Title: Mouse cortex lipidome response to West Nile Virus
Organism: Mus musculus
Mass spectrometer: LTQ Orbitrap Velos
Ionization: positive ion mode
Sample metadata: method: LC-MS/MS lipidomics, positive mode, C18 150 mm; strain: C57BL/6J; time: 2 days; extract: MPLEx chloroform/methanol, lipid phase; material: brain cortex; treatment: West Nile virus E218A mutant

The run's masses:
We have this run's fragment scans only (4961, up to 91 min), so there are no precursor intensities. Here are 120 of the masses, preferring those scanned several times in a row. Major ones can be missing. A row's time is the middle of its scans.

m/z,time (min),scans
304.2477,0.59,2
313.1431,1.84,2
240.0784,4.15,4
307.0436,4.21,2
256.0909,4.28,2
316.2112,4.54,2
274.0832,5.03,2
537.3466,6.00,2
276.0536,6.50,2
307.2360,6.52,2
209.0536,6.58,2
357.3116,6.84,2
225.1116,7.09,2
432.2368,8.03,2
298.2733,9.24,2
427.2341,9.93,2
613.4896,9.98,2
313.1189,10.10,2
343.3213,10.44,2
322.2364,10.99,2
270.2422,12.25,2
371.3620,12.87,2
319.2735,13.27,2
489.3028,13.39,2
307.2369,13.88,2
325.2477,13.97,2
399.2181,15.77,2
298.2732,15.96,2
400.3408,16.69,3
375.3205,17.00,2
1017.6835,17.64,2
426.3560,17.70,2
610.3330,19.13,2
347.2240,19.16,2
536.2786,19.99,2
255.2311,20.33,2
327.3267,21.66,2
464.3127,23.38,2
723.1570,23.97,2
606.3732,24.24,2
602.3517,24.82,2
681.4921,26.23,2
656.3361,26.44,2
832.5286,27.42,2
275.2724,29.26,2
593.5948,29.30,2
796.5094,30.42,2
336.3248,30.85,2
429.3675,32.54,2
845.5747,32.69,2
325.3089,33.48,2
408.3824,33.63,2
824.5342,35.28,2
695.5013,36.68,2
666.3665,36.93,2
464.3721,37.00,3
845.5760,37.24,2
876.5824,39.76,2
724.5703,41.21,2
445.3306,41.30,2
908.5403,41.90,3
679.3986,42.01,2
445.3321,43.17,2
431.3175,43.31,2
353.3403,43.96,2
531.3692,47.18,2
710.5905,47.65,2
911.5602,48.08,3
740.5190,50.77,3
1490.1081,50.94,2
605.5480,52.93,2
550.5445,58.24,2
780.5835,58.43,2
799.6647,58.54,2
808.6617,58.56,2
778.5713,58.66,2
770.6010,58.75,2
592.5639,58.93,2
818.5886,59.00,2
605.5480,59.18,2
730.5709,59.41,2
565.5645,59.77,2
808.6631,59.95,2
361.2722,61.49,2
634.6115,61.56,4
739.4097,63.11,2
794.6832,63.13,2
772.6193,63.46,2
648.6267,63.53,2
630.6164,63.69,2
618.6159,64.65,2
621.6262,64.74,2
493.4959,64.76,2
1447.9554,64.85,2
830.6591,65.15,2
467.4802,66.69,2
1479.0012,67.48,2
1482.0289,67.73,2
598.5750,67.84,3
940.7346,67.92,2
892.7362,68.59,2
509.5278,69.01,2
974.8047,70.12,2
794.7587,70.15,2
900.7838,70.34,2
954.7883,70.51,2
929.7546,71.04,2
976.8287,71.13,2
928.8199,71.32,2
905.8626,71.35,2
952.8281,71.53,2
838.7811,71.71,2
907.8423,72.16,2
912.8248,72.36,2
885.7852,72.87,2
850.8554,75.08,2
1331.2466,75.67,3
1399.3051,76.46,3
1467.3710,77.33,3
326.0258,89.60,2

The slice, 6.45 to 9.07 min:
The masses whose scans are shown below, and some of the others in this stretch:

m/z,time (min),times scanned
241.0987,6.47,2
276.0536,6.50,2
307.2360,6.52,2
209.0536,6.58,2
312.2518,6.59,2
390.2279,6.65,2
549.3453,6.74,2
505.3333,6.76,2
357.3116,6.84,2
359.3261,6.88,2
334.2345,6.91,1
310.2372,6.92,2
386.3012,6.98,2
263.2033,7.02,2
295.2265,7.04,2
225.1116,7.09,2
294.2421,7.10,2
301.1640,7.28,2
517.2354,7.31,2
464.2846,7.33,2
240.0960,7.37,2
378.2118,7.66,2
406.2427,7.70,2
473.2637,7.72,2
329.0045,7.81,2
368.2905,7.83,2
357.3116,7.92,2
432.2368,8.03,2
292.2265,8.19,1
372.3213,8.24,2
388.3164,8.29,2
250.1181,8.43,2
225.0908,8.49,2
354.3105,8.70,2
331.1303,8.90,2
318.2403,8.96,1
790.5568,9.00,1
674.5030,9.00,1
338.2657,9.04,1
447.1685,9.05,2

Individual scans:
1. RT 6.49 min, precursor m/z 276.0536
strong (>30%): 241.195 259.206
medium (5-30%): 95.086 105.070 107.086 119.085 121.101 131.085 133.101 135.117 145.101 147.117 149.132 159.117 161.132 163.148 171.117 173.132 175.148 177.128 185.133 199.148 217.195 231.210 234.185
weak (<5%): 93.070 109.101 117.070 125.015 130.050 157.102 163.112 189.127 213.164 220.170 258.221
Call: By mass alone: 131.085 C10H11+, 121.101 C9H13+, 119.085 C9H11+, 107.086 C8H11+, 105.070 C8H9+, 95.086 C7H11+.

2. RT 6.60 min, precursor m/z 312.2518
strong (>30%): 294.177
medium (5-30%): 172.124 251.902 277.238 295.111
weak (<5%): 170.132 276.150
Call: Composition C18H34NO3+; not identified further. This scan alone may not settle the call. Much of the strong signal is not assigned to this ion.

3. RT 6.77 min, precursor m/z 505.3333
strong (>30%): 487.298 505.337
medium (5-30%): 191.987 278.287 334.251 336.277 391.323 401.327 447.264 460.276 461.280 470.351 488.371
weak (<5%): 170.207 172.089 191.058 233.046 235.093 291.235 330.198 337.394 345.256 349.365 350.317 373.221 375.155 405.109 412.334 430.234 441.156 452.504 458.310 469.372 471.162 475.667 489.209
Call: Ion formula probably C24H50NaO9+. Another ion of the same compound would help confirm this. Much of the strong signal is not assigned to this ion.

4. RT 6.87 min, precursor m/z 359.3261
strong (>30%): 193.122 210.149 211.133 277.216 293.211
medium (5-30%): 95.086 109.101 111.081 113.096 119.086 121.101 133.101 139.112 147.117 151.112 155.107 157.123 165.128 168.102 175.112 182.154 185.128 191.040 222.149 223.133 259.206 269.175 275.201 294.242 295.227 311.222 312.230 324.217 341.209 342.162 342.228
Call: By mass alone: 157.123 C9H17O2+, 155.107 C9H15O2+, 151.112 C10H15O+, 147.117 C11H15+, 139.112 C9H15O+, 133.101 C10H13+, 121.101 C9H13+, 119.086 C9H11+, 113.096 C7H13O+, 111.081 C7H11O+, 109.101 C8H13+, 95.086 C7H11+.

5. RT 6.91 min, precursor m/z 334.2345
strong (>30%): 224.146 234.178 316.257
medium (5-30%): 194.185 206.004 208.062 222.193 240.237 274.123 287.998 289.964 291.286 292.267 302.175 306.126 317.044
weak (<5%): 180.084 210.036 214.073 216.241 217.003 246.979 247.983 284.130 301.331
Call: Ion formula probably C18H33NNaO3+. Another ion of the same compound would help confirm this.

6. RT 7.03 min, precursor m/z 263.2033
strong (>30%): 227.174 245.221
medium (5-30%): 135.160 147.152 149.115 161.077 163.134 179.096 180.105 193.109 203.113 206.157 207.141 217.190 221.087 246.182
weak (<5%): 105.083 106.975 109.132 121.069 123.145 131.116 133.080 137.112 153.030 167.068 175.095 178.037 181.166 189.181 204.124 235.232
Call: Mass differences fit C4H8 to 207.141.

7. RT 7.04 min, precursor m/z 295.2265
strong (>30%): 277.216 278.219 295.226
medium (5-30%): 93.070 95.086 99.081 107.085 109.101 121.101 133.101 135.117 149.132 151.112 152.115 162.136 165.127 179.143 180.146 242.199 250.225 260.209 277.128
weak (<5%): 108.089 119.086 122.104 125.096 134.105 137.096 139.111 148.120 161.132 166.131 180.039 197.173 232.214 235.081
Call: Ion C18H31O3+, likely [M+H]+ of C18H30O3; structure open.

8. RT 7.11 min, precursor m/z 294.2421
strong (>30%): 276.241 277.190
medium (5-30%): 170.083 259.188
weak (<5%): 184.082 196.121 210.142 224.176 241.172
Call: Composition C18H32NO2+; not identified further. This scan alone may not settle the call. Much of the strong signal is not assigned to this ion.

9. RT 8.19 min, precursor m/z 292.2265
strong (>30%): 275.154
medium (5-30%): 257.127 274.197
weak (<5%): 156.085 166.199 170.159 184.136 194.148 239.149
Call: Composition C18H30NO2+; not identified further. This scan alone may not settle the call. Much of the strong signal is not assigned to this ion.

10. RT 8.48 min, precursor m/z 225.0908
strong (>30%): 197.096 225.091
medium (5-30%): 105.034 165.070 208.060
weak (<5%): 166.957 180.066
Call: Tentatively methyl 2-hydroxy-2,2-diphenylacetate, COC(=O)C(O)(c1ccccc1)c1ccccc1 (C15H14O3, [M+H-H2O]+). Confidence 0.69.
Peak assignments:
- 225.091: precursor
- 197.096: C14H13O+ (CO lost)
- 165.070: C13H9+ (C2H4O2 lost)
- 105.034: C7H5O+
Structure candidates for C15H14O3 [M+H-H2O]+, most likely first:
- methyl 2-hydroxy-2,2-diphenylacetate, COC(=O)C(O)(c1ccccc1)c1ccccc1 (0.69)
- other (0.31)

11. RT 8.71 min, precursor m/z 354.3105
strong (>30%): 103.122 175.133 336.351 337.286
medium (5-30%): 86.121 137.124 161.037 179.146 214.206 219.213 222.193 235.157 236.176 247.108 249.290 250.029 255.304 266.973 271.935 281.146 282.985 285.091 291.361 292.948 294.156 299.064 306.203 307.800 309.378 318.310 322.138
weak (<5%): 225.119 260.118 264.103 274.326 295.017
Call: Reads as siloxane background ion. This scan alone may not settle the call. Confidence 0.93.

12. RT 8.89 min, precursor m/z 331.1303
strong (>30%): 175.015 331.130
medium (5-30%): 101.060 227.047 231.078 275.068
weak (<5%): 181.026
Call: Ion formula probably C15H24O6P+. Confidence 0.50.
Peak assignments:
- 331.130: precursor
- 275.068: C11H16O6P+ (C4H8 lost)
- 231.078: C10H16O4P+
- 227.047: C10H12O4P+
- 175.015: C6H8O4P+
- 101.060: C5H9O2+
Structure candidates for C15H23O6P [M+H]+, most likely first:
- CCCCOP(=O)(OCC1(CO)COC1)Oc1ccccc1 (in silico) (0.15)
- other (0.85)

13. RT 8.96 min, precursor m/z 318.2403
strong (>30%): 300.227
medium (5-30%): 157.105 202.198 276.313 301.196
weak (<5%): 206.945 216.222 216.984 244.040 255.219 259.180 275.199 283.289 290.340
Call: Ion formula probably C18H33NNaO2+. Another ion of the same compound would help confirm this.

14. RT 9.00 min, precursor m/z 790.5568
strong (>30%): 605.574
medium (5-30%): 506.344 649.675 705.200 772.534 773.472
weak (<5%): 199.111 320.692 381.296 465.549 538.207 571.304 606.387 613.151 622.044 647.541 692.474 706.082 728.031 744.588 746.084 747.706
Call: Ion formula probably C42H81NO10P+. Confidence 0.55.

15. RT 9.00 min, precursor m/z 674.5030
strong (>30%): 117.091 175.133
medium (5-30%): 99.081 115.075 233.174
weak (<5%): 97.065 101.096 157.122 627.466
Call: [M+NH4]+ of C33H68O12, probably PPG (11), CC(O)COC(C)COC(C)COC(C)COC(C)COC(C)COC(C)COC(C)COC(C)COC(C)COC(C)CO. Confidence 0.70. Likely class: Organooxygen compounds.
Peak assignments:
- 233.174: C12H25O4+
- 175.133: C9H19O3+
- 117.091: C6H13O2+
- 115.075: C6H11O2+
- 99.081: C6H11O+
Structure candidates for C33H68O12 [M+NH4]+, most likely first:
- PPG (11), CC(O)COC(C)COC(C)COC(C)COC(C)COC(C)COC(C)COC(C)COC(C)COC(C)COC(C)CO (0.70)
- other (0.30)

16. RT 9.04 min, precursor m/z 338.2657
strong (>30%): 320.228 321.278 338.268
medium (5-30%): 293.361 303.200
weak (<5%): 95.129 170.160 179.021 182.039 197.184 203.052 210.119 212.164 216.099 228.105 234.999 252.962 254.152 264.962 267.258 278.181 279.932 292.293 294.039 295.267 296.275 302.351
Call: Ion formula probably C18H37NNaO3+. Another ion of the same compound would help confirm this.

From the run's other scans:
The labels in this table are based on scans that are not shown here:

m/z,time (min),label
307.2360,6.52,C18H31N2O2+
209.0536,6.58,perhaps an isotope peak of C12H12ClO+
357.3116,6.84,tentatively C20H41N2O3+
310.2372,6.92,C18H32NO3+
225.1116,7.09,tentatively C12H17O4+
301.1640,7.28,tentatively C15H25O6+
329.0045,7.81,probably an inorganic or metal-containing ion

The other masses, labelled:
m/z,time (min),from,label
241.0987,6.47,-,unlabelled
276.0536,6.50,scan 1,unlabelled
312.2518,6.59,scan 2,probably C18H34NO3+ (the spectrum may be mixed)
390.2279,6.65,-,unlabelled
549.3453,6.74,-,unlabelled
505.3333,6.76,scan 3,tentatively C24H50NaO9+ (the spectrum may be mixed)
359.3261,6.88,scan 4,unlabelled
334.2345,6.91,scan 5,tentatively C18H33NNaO3+
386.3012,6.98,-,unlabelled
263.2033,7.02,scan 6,unlabelled
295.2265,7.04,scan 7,probably C18H30O3 [M+H]+
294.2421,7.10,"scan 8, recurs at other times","probably C18H32NO2+ (the spectrum may be mixed) (perhaps background, or a peak's tail)"
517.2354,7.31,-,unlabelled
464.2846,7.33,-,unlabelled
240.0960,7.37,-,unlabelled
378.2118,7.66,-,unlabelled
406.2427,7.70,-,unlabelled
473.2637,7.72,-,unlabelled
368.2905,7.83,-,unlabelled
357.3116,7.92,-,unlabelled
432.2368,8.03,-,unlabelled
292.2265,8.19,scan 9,probably C18H30NO2+ (the spectrum may be mixed)
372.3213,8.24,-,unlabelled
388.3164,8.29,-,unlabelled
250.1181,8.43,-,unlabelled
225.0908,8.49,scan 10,"tentatively methyl 2-hydroxy-2,2-diphenylacetate, C15H14O3 [M+H-H2O]+"
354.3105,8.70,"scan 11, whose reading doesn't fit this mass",unlabelled
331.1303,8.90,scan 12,tentatively C15H24O6P+
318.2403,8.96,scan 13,tentatively C18H33NNaO2+
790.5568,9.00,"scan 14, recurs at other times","tentatively C42H81NO10P+ (perhaps background, or a peak's tail)"
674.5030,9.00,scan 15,"likely PPG (11), C33H68O12 [M+NH4]+, usually a lab contaminant"
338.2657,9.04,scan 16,tentatively C18H37NNaO3+
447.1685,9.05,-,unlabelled